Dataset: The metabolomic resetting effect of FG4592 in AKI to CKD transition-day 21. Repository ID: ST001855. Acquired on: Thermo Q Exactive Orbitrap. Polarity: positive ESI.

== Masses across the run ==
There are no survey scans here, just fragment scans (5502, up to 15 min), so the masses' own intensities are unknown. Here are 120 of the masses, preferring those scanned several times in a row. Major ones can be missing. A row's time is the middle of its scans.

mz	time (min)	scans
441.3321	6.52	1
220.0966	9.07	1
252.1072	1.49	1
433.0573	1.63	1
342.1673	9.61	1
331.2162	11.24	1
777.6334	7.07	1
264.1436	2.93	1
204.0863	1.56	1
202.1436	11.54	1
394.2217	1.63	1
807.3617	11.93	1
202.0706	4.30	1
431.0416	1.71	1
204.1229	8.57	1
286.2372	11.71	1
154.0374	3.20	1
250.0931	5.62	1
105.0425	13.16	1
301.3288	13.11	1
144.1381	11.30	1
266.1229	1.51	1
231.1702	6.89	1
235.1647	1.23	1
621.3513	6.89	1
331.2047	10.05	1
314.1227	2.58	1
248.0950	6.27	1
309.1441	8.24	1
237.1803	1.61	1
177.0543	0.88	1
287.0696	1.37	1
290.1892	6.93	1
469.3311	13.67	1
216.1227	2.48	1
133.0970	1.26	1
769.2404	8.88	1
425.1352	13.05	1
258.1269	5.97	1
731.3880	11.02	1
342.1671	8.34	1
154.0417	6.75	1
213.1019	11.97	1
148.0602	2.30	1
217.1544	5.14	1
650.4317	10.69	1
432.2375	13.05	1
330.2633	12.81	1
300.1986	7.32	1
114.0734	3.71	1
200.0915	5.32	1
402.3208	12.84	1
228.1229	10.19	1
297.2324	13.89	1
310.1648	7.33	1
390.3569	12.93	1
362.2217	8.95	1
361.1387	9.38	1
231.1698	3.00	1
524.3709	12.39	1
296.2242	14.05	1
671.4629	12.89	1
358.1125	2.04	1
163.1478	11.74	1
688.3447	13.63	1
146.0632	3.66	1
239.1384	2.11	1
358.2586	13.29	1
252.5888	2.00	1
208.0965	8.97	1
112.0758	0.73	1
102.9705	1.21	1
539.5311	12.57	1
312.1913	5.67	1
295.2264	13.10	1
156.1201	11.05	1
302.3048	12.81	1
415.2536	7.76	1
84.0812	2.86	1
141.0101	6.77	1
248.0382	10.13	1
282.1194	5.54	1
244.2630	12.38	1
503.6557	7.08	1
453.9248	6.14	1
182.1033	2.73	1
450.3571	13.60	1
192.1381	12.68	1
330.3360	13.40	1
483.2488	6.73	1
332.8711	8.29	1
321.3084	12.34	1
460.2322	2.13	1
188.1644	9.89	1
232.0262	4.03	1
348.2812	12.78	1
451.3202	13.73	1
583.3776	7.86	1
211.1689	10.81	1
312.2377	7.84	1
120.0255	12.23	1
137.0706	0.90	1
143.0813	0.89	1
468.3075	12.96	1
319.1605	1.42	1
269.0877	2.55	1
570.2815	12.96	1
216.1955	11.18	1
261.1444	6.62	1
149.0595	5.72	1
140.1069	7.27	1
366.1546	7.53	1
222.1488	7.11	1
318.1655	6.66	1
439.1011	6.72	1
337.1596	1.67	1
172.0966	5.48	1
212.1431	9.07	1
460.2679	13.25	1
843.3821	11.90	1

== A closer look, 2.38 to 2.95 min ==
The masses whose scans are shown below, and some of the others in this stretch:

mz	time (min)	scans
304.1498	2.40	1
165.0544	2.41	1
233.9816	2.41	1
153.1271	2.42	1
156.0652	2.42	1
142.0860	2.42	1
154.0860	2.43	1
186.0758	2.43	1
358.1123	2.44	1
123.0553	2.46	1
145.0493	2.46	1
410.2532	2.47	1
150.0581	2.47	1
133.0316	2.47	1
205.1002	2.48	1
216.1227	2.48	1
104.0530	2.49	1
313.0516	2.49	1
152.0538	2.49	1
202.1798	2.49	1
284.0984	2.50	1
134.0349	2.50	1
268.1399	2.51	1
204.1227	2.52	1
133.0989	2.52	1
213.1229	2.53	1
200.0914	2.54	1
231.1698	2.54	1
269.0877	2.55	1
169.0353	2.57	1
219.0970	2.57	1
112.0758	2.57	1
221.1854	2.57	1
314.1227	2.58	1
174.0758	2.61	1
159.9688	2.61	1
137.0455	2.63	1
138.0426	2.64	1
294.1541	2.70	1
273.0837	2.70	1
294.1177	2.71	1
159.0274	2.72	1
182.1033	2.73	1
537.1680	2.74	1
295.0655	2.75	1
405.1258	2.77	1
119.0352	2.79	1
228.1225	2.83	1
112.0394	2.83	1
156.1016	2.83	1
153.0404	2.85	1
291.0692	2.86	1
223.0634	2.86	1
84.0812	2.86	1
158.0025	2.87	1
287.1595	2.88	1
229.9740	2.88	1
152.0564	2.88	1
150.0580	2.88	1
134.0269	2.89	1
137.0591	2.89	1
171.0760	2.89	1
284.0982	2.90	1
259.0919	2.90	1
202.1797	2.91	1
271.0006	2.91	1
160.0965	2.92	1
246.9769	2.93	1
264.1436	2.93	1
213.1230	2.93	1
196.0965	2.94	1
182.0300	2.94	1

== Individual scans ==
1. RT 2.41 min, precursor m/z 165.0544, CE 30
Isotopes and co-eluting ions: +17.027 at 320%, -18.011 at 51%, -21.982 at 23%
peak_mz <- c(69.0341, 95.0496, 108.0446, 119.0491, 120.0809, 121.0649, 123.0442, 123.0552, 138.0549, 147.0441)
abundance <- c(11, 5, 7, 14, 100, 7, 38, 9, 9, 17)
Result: Precursor loses H2O to 147.0441, C2H2O to 123.0442, CH2O2 to 119.0491. Small ions: 123.0552 C6H7N2O+, 123.0442 C7H7O2+, 121.0649 C8H9O+, 108.0446 C6H6NO+, 69.0341 C4H5O+. Formula: undetermined. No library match.

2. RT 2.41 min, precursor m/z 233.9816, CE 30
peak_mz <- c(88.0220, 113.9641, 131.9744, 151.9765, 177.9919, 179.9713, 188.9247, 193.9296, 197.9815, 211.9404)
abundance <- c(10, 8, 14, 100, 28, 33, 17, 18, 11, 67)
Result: Likely inorganic or metal-containing ion. Estimated probability 0.65.

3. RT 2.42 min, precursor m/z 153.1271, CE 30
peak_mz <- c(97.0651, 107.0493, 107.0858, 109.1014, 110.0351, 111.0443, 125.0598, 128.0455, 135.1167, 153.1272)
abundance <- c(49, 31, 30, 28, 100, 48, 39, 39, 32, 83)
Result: Ion formula C10H17O+; adduct and structure open. The spectrum may be mixed.

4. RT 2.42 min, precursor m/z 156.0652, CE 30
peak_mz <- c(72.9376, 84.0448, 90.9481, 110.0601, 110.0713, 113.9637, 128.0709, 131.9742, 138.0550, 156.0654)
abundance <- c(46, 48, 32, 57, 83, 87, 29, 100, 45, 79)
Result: Ion formula C7H10NO3+; adduct and structure open. This ion alone may not settle the call. The spectrum may be mixed.

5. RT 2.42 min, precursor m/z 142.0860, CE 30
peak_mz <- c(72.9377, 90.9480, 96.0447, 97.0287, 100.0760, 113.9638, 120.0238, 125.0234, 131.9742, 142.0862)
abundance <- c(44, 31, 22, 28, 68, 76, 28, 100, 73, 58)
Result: Ion formula C7H12NO2+; adduct and structure open. Much of the strong signal is not assigned to this ion. The spectrum may be mixed.

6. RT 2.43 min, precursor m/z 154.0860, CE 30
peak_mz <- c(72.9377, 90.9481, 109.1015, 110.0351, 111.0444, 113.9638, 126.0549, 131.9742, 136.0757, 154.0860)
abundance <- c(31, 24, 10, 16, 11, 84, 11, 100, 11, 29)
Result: Best ion formula, uncertain: C8H12NO2+. The spectrum may be mixed.

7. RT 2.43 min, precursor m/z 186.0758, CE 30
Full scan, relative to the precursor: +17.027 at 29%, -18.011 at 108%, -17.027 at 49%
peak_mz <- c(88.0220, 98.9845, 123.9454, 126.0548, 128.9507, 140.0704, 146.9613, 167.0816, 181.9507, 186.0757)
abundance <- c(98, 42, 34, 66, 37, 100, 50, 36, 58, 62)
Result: Ion formula C8H12NO4+; adduct and structure open.

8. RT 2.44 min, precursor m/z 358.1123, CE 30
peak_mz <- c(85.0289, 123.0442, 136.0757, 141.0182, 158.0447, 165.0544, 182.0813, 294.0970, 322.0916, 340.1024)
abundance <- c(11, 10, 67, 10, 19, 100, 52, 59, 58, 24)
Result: Ion formula C15H20NO9+; adduct and structure open. Estimated probability 1.00. Class: Carboxylic acids and derivatives.
Fragment ions:
- 85.0289 C4H5O2+
- 123.0442 C7H7O2+
- 136.0757 C8H10NO+
- 141.0182 C6H5O4+
- 158.0447 C6H8NO4+
- 165.0544 C9H9O3+ (C6H11NO6 lost)
- 182.0813 C9H12NO3+ (C6H8O6 lost)
- 294.0970 C14H16NO6+ (CH2O2 + H2O lost)
- 322.0916 C15H16NO7+ (2 H2O lost)
- 340.1024 C15H18NO8+ (H2O lost)

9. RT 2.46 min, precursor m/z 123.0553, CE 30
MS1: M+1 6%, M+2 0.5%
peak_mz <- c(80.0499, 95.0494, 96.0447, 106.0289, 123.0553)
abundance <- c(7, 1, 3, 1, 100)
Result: Best structure, with high confidence: Nicotinamide, NC(=O)c1cccnc1 (C6H6N2O, [M+H]+). Estimated probability 0.91. Class: Pyridines and derivatives.
Fragment ions:
- 80.0499 C5H6N+ (HNCO lost)
- 96.0447 C5H6NO+ (HCN lost)
- 106.0289 C6H4NO+ (NH3 lost)
- 123.0553 C6H7N2O+ precursor
Ranked candidates for C6H6N2O [M+H]+:
- Nicotinamide, NC(=O)c1cccnc1: 0.91
- something else: 0.09

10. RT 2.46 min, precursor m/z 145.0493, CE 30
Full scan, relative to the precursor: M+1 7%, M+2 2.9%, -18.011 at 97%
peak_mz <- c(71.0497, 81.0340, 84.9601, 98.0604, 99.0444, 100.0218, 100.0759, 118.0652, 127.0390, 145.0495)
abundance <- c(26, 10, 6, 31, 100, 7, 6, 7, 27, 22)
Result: Ion formula C6H9O4+; adduct and structure open. Estimated probability 1.00.
Fragment ions:
- 71.0497 C4H7O+ (C2H2O3 lost)
- 81.0340 C5H5O+ (CH2O2 + H2O lost)
- 99.0444 C5H7O2+ (CH2O2 lost)
- 127.0390 C6H7O3+ (H2O lost)
- 145.0495 C6H9O4+ precursor

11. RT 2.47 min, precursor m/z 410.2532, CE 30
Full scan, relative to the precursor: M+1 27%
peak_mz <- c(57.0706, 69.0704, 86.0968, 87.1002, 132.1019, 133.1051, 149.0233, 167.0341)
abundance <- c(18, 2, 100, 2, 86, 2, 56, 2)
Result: Best ion formula, uncertain: C22H36NO6+. Estimated probability 0.83.
Fragment ions:
- 57.0706 C4H9+
- 86.0968 C5H12N+
- 132.1019 C6H14NO2+
- 149.0233 C8H5O3+

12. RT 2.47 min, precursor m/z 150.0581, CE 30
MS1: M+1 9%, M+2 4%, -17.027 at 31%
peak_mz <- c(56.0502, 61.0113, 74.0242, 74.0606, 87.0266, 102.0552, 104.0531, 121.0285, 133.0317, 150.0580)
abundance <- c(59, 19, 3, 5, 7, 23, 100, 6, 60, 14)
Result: [M+H]+ of Methionine (C5H11NO2S); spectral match. CSCCC(N)C(=O)O. Belongs to Carboxylic acids and derivatives.
Fragment ions:
- 56.0502 C3H6N+ (C2H6O2S lost)
- 61.0113 C2H5S+ (C3H7NO2 lost)
- 74.0242 C2H4NO2+ (C3H8S lost)
- 74.0606 C3H8NO+ (C2H4OS lost)
- 87.0266 C4H7S+ (CH5NO2 lost)
- 102.0552 C4H8NO2+ (CH4S lost)
- 104.0531 C4H10NS+ (CH2O2 lost)
- 133.0317 C5H9O2S+ (NH3 lost)
- 150.0580 C5H12NO2S+ precursor

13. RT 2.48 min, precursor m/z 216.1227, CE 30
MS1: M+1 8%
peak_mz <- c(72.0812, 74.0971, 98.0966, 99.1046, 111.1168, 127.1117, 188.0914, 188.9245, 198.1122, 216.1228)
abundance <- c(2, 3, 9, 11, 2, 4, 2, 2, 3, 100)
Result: Ion formula C10H18NO4+; adduct and structure open. Estimated probability 0.99.
Fragment ions:
- 72.0812 C4H10N+ (C6H8O4 lost)
- 74.0971 C4H12N+ (C6H6O4 lost)
- 98.0966 C6H12N+ (C4H6O4 lost)
- 111.1168 C8H15+ (C2H3NO4 lost)
- 127.1117 C8H15O+ (C2H3NO3 lost)
- 188.0914 C8H14NO4+ (C2H4 lost)
- 198.1122 C10H16NO3+ (H2O lost)
- 216.1228 C10H18NO4+ precursor

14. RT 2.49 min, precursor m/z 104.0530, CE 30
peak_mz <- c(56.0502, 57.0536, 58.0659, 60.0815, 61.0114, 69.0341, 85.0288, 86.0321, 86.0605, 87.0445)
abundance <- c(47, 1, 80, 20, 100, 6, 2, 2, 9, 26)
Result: Ion formula C4H10NS+; adduct and structure open. Possibly formed in the source. Estimated probability 1.00.
Fragment ions:
- 56.0502 C3H6N+ (CH4S lost)
- 58.0659 C3H8N+ (CH2S lost)
- 60.0815 C3H10N+ (CS lost)
- 61.0114 C2H5S+ (C2H5N lost)

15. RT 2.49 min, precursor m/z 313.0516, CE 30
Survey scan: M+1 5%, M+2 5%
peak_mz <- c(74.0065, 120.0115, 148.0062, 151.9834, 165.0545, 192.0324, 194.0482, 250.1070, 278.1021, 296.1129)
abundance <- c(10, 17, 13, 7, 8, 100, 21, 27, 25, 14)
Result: Likely formula C9H16N2O6S2 ([M+H]+, ion C9H17N2O6S2+). Estimated probability 1.00. Class: Carboxylic acids and derivatives.
Fragment ions:
- 74.0065 C2H4NS+
- 120.0115 C3H6NO2S+ (C6H11NO4S lost)
- 148.0062 C4H6NO3S+ (C5H11NO3S lost)
- 151.9834 C3H6NO2S2+ (C6H11NO4 lost)
- 165.0545 C9H9O3+
- 192.0324 C6H10NO4S+ (C3H7NO2S lost)
- 194.0482 C6H12NO4S+ (C3H5NO2S lost)
Ranked candidates for C9H16N2O6S2 [M+H]+:
- CC(O)C(=O)NC(CSSCC(N)C(=O)O)C(=O)O (in silico): 0.17
- something else: 0.83

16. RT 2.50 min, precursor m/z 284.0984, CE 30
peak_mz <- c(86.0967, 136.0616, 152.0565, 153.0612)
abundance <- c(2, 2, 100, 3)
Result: Likely formula C10H13N5O5 ([M+H]+, ion C10H14N5O5+). Estimated probability 0.96.
Fragment ions:
- 152.0565 C5H6N5O+ (C5H8O4 lost)
Ranked candidates for C10H13N5O5 [M+H]+:
- Guanosine, Nc1nc2c(ncn2C2OC(CO)C(O)C2O)c(=O)[nH]1: 0.13
- Nc1c2ncn(C3OC(CO)C(O)C3O)c2nc[n+]1[O-]: 0.05
- something else: 0.82

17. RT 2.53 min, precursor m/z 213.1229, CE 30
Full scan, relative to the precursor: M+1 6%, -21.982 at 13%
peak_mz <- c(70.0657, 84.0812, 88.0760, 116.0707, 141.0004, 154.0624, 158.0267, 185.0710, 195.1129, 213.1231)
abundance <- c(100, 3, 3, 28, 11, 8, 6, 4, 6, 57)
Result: Likely formula C10H16N2O3 ([M+H]+, ion C10H17N2O3+). Estimated probability 0.98. Class: Carboxylic acids and derivatives.
Fragment ions:
- 70.0657 C4H8N+ (C6H9NO3 lost)
- 116.0707 C5H10NO2+ (C5H7NO lost)
- 195.1129 C10H15N2O2+ (H2O lost)
- 213.1231 C10H17N2O3+ precursor
Ranked candidates for C10H16N2O3 [M+H]+:
- Pro-Pro, O=C(O)C1CCCN1C(=O)C1CCCN1: 0.24
- 1-(2-aminopent-4-enoyl)pyrrolidine-2-carboxylic acid, C=CCC(N)C(=O)N1CCCC1C(=O)O: 0.06
- something else: 0.70

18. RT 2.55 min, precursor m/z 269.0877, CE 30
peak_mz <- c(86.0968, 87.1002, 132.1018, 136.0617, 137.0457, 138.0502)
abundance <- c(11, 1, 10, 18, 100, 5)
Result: Tentatively Inosine, O=c1nc[nH]c2c1ncn2C1OC(CO)C(O)C1O (C10H12N4O5, [M+H]+). Estimated probability 0.58. Class: Purine nucleosides.
Fragment ions:
- 137.0457 C5H5N4O+ (C5H8O4 lost)
Ranked candidates for C10H12N4O5 [M+H]+:
- Inosine, O=c1nc[nH]c2c1ncn2C1OC(CO)C(O)C1O: 0.58
- something else: 0.42

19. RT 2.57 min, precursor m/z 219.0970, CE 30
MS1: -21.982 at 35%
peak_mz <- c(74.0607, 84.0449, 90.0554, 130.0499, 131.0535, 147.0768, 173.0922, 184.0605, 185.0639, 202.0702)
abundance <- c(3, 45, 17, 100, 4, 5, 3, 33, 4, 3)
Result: Likely formula C8H14N2O5 ([M+H]+, ion C8H15N2O5+). Estimated probability 0.98. Class: Carboxylic acids and derivatives.
Fragment ions:
- 84.0449 C4H6NO+ (C4H9NO4 lost)
- 90.0554 C3H8NO2+ (C5H7NO3 lost)
- 130.0499 C5H8NO3+ (C3H7NO2 lost)
- 147.0768 C5H11N2O3+ (C3H4O2 lost)
- 184.0605 C8H10NO4+ (H2O + NH3 lost)
Ranked candidates for C8H14N2O5 [M+H]+:
- N-lactoylglutamine, CC(O)C(=O)NC(CCC(N)=O)C(=O)O: 0.49
- something else: 0.51

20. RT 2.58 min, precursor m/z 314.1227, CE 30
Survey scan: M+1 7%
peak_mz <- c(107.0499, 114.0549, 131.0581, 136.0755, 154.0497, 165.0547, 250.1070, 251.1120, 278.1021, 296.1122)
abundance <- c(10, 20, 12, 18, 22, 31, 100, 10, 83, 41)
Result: Likely formula C14H19NO7 ([M+H]+, ion C14H20NO7+). Estimated probability 0.98. Class: Carboxylic acids and derivatives.
Fragment ions:
- 107.0499 C7H7O+
- 114.0549 C5H8NO2+
- 136.0755 C8H10NO+ (C6H10O6 lost)
- 154.0497 C7H8NO3+ (C7H12O4 lost)
- 165.0547 C9H9O3+ (C5H11NO4 lost)
- 250.1070 C13H16NO4+ (CH2O2 + H2O lost)
- 278.1021 C14H16NO5+ (2 H2O lost)
- 296.1122 C14H18NO6+ (H2O lost)
Ranked candidates for C14H19NO7 [M+H]+:
- O=C(O)C(Cc1ccc(O)cc1)NCC1(O)OCC(O)C1O (in silico): 0.08
- O=C(O)C(Cc1ccc(O)cc1)NCC(=O)C(O)C(O)CO (in silico): 0.04
- something else: 0.88

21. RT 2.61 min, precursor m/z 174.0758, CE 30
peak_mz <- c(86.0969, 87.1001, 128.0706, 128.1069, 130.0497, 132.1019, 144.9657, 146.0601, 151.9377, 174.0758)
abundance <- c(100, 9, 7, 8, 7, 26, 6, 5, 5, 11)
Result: Ion formula C7H12NO4+; adduct and structure open. Estimated probability 0.98.
Fragment ions:
- 86.0969 C5H12N+ (C2O4 lost)
- 128.0706 C6H10NO2+ (CH2O2 lost)
- 130.0497 C5H8NO3+ (C2H4O lost)
- 174.0758 C7H12NO4+ precursor

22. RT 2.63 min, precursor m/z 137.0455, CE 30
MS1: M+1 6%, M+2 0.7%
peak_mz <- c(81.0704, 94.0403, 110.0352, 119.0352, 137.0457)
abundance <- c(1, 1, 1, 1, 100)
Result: Likely formula C5H4N4O ([M+H]+, ion C5H5N4O+). Estimated probability 1.00. Class: Imidazopyrimidines.
Fragment ions:
- 94.0403 C4H4N3+ (HNCO lost)
- 110.0352 C4H4N3O+ (HCN lost)
- 119.0352 C5H3N4+ (H2O lost)
- 137.0457 C5H5N4O+ precursor
Ranked candidates for C5H4N4O [M+H]+:
- Hypoxanthine, Oc1ncnc2nc[nH]c12: 0.43
- Allopurinol, Oc1ncnc2n[nH]cc12: 0.07
- something else: 0.50

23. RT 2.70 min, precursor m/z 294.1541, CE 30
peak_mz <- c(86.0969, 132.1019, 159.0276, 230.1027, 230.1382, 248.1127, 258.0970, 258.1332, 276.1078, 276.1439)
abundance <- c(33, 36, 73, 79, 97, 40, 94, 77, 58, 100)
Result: Likely formula C12H23NO7 ([M+H]+, ion C12H24NO7+). Estimated probability 0.94.
Fragment ions:
- 86.0969 C5H12N+
- 132.1019 C6H14NO2+ (C6H10O5 lost)
- 230.1027 C10H16NO5+
- 230.1382 C11H20NO4+ (CH2O2 + H2O lost)
- 248.1127 C10H18NO6+ (C2H6O lost)
- 258.1332 C12H20NO5+ (2 H2O lost)
- 276.1439 C12H22NO6+ (H2O lost)

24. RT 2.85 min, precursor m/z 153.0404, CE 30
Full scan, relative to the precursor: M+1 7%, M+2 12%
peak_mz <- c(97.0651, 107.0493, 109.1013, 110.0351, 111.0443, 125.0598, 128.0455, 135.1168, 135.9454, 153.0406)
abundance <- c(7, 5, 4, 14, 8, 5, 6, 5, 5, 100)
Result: Best ion formula, uncertain: C5H5N4O2+.

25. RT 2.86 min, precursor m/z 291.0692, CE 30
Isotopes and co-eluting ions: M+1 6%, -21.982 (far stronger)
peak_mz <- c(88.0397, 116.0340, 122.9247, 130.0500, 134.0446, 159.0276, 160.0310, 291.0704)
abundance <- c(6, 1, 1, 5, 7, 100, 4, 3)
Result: [M+Na]+ of C10H12N4O5; a weak lead is Inosine, O=c1nc[nH]c2c1ncn2C1OC(CO)C(O)C1O or something close to it. Estimated probability 0.65.
Fragment ions:
- 88.0397 C3H6NO2+
- 130.0500 C5H8NO3+ (C5H4N3NaO2 lost)
- 134.0446 C4H8NO4+ (C6H4N3NaO lost)
- 159.0276 C5H4N4NaO+ (C5H8O4 lost)
- 291.0704 C10H12N4NaO5+ precursor
Ranked candidates for C10H12N4O5 [M+Na]+:
- Inosine, O=c1nc[nH]c2c1ncn2C1OC(CO)C(O)C1O: 0.48
- Allopurinol riboside, OCC1OC(n2ncc3c(O)ncnc32)C(O)C1O: 0.08
- something else: 0.44

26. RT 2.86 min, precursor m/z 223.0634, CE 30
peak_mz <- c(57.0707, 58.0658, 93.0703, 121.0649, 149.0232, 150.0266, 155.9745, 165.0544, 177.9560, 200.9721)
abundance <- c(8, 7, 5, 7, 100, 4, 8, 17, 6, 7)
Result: Small ions: 121.0649 C8H9O+, 93.0703 C7H9+, 58.0658 C3H8N+. Formula: undetermined. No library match. The spectrum may be mixed.

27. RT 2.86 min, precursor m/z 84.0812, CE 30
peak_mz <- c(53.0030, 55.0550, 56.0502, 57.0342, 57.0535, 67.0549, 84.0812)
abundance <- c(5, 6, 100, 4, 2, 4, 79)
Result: Ion formula C5H10N+; adduct and structure open. Estimated probability 0.91.
Fragment ions:
- 55.0550 C4H7+ (CH3N lost)
- 56.0502 C3H6N+ (C2H4 lost)
- 67.0549 C5H7+ (NH3 lost)
- 84.0812 C5H10N+ precursor
Ranked candidates for C5H9N [M+H]+:
- Pentanenitrile, CCCCC#N: 0.16
- 2-methyl-3-methylideneazetidine, C=C1CNC1C: 0.04
- something else: 0.80

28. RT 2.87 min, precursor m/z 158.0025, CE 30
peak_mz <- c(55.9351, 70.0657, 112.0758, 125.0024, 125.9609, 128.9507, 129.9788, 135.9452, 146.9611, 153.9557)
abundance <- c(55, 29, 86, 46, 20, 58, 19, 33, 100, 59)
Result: Reads as iron adduct ion (FeC5H10O2+). Estimated probability 0.97. The spectrum may be mixed.

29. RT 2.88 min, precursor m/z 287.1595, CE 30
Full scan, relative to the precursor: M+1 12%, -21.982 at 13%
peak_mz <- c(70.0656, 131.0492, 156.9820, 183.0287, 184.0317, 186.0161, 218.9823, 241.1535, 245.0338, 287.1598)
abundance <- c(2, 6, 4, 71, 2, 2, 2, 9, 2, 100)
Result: Best ion formula, uncertain: C13H23N2O5+. This ion alone may not settle the call.

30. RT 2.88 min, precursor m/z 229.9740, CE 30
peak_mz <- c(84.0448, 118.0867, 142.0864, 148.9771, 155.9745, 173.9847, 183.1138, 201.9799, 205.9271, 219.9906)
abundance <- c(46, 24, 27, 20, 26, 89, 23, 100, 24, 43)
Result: Reads as iron adduct ion (FeC6H8NO5+). Estimated probability 0.73.

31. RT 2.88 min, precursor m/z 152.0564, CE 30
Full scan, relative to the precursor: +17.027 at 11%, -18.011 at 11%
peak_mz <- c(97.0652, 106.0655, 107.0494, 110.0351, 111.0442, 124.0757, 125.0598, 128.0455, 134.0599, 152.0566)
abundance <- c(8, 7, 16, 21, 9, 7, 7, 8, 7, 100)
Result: Best ion formula, uncertain: C5H6N5O+. Possibly formed in the source.

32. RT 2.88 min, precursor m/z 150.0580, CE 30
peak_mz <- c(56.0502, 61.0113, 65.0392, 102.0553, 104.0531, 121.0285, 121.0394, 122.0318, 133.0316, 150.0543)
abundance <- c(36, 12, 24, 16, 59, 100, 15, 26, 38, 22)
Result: Precursor loses NH3 to 133.0316, CH2O2 to 104.0531. Small ions: 102.0553 C4H8NO2+, 56.0502 C3H6N+. Formula: undetermined. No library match. The spectrum may be mixed.

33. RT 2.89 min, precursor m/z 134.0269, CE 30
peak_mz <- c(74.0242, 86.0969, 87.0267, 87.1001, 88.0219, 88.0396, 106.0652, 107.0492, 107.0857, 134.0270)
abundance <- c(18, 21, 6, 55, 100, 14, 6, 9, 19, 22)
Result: Likely formula C4H7NO2S ([M+H]+, ion C4H8NO2S+). Estimated probability 0.96.
Fragment ions:
- 74.0242 C2H4NO2+ (C2H4S lost)
- 88.0219 C3H6NS+ (CH2O2 lost)
- 88.0396 C3H6NO2+ (CH2S lost)
- 134.0270 C4H8NO2S+ precursor
Ranked candidates for C4H7NO2S [M+H]+:
- Thiazolidine-4-carboxylic acid, O=C(O)C1CSCN1: 0.49
- 2-amino-4-sulfanylidenebutanoic acid, NC(CC=S)C(=O)O: 0.05
- 3,4-dihydro-2H-1,3-thiazole-1-carboxylic acid, O=C(O)S1=CCNC1: 0.03
- something else: 0.43

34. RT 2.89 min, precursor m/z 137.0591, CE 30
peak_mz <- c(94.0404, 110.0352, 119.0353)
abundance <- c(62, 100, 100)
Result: Likely formula C8H8O2 ([M+H]+, ion C8H9O2+). The spectrum may be mixed.

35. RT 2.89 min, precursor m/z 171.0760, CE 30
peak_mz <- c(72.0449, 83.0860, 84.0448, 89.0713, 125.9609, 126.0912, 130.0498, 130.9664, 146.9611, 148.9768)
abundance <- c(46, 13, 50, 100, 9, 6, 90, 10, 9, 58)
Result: Tentatively Aceglutamide, CC(=O)NC(CCC(N)=O)C(=O)O (C7H12N2O4, [M+H-H2O]+). Estimated probability 0.54. The spectrum may be mixed.
Fragment ions:
- 72.0449 C3H6NO+ (C4H5NO2 lost)
- 83.0860 C6H11+ (CN2O3 lost)
- 84.0448 C4H6NO+ (C3H5NO2 lost)
- 89.0713 C3H9N2O+ (C4H2O2 lost)
- 130.0498 C5H8NO3+ (C2H3N lost)
Ranked candidates for C7H12N2O4 [M+H-H2O]+:
- Aceglutamide, CC(=O)NC(CCC(N)=O)C(=O)O: 0.54
- something else: 0.46

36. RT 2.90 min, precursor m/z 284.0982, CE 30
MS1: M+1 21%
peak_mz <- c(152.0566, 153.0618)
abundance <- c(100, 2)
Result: [M+H]+ of C10H13N5O5; a weak lead is Guanosine, Nc1nc2c(ncn2C2OC(CO)C(O)C2O)c(=O)[nH]1 or something close to it. Estimated probability 0.51. Class: Purine nucleosides.
Fragment ions:
- 152.0566 C5H6N5O+ (C5H8O4 lost)
Ranked candidates for C10H13N5O5 [M+H]+:
- Guanosine, Nc1nc2c(ncn2C2OC(CO)C(O)C2O)c(=O)[nH]1: 0.17
- Nc1c2ncn(C3OC(CO)C(O)C3O)c2nc[n+]1[O-]: 0.05
- Crotonoside, Nc1nc(O)nc2c1ncn2C1OC(CO)C(O)C1O: 0.03
- something else: 0.75

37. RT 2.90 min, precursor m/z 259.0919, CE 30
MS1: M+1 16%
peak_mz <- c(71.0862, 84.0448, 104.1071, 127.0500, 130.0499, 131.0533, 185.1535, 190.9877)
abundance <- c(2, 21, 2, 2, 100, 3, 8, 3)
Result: Ion formula C10H15N2O6+; adduct and structure open. Estimated probability 1.00. Class: Carboxylic acids and derivatives.
Fragment ions:
- 84.0448 C4H6NO+ (C6H9NO5 lost)
- 130.0499 C5H8NO3+ (C5H7NO3 lost)

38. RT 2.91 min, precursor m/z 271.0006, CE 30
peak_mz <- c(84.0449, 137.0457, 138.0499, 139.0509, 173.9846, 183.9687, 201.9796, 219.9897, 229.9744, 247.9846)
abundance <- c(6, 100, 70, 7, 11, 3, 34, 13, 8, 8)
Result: Likely metal adduct ion. Estimated probability 0.56.

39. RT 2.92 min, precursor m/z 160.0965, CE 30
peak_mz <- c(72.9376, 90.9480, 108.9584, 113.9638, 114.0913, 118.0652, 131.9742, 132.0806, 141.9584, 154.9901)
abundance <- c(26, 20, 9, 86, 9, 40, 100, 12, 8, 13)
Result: Best ion formula, uncertain: C7H14NO3+. Much of the strong signal is not assigned to this ion. The spectrum may be mixed.

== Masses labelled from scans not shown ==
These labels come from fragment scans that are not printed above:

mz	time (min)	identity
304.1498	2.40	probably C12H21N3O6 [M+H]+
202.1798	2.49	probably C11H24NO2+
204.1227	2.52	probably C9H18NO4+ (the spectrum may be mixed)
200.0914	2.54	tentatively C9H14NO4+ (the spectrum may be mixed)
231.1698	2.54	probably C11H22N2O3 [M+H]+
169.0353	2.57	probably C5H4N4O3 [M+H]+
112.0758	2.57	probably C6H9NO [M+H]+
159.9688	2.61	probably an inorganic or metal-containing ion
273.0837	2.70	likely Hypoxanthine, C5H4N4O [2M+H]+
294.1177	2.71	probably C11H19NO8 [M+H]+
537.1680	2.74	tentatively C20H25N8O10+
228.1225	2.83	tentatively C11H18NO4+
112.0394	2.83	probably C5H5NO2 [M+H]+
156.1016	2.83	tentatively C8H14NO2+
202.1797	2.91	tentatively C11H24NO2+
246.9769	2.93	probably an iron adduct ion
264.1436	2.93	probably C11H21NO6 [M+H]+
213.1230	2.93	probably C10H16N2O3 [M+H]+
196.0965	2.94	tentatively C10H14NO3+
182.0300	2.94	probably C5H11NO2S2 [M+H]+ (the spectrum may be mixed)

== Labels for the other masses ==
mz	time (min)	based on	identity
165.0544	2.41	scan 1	unassigned
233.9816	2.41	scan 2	probably an inorganic or metal-containing ion
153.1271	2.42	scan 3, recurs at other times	probably C10H17O+ (the spectrum may be mixed) (perhaps background, or a peak's tail)
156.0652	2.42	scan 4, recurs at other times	probably C7H10NO3+ (the spectrum may be mixed) (perhaps background, or a peak's tail)
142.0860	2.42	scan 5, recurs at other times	probably C7H12NO2+ (the spectrum may be mixed) (perhaps background, or a peak's tail)
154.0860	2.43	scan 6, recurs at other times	tentatively C8H12NO2+ (the spectrum may be mixed) (perhaps background, or a peak's tail)
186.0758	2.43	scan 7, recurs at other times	probably C8H12NO4+ (perhaps background, or a peak's tail)
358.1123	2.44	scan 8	C15H20NO9+
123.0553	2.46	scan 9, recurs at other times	Nicotinamide, C6H6N2O [M+H]+ (perhaps background, or a peak's tail)
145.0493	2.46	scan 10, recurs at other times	C6H9O4+ (perhaps background, or a peak's tail)
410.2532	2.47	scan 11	tentatively C22H36NO6+
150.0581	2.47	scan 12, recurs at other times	putatively Methionine, C5H11NO2S [M+H]+ (perhaps background, or a peak's tail)
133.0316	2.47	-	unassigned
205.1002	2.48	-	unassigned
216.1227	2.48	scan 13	C10H18NO4+
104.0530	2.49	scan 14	C4H10NS+
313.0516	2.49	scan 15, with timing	probably C9H16N2O6S2 [M+H]+, though it may just be [M+2Na-H]+ of the molecule that gives 269.0877 (tentatively Inosine)
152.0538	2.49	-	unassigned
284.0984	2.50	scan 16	probably C10H13N5O5 [M+H]+
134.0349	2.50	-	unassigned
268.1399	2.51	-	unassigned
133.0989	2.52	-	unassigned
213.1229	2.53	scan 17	probably C10H16N2O3 [M+H]+
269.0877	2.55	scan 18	tentatively Inosine, C10H12N4O5 [M+H]+
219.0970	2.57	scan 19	probably C8H14N2O5 [M+H]+
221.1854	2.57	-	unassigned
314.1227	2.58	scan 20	probably C14H19NO7 [M+H]+
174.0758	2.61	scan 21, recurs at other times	C7H12NO4+ (perhaps background, or a peak's tail)
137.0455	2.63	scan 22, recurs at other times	probably C5H4N4O [M+H]+ (perhaps background, or a peak's tail)
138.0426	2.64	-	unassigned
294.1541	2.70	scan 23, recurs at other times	probably C12H23NO7 [M+H]+ (perhaps background, or a peak's tail)
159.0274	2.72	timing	probably [M+Na]+ of the molecule that gives 273.0837 (likely Hypoxanthine)
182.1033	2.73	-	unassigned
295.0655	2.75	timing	probably [2M+Na]+ of the molecule that gives 273.0837 (likely Hypoxanthine)
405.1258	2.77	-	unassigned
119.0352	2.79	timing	probably [M+H-H2O]+ of the molecule that gives 273.0837 (likely Hypoxanthine)
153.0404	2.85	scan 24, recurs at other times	tentatively C5H5N4O2+ (perhaps background, or a peak's tail)
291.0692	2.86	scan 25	tentatively Inosine or an isomer, C10H12N4O5 [M+Na]+
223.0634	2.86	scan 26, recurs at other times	unassigned (perhaps background, or a peak's tail)
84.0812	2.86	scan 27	C5H10N+
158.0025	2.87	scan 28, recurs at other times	probably an iron adduct ion (perhaps background, or a peak's tail)
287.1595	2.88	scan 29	tentatively C13H23N2O5+
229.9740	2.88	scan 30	probably an iron adduct ion
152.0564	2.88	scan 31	tentatively C5H6N5O+
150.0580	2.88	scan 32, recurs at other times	unassigned (perhaps background, or a peak's tail)
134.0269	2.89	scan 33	probably C4H7NO2S [M+H]+
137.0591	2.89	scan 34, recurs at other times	probably C8H8O2 [M+H]+ (the spectrum may be mixed) (perhaps background, or a peak's tail)
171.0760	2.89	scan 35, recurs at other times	tentatively Aceglutamide, C7H12N2O4 [M+H-H2O]+ (the spectrum may be mixed) (perhaps background, or a peak's tail)
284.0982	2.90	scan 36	tentatively Guanosine or an isomer, C10H13N5O5 [M+H]+
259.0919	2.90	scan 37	C10H15N2O6+
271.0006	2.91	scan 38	probably a metal adduct ion
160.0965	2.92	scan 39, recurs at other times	tentatively C7H14NO3+ (the spectrum may be mixed) (perhaps background, or a peak's tail)

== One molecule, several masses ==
- At 2.70 min, 4 masses probably come from one molecule, likely Hypoxanthine (C5H4N4O): 273.0837 [2M+H]+, 159.0274 [M+Na]+, 119.0352 [M+H-H2O]+ and 295.0655 [2M+Na]+.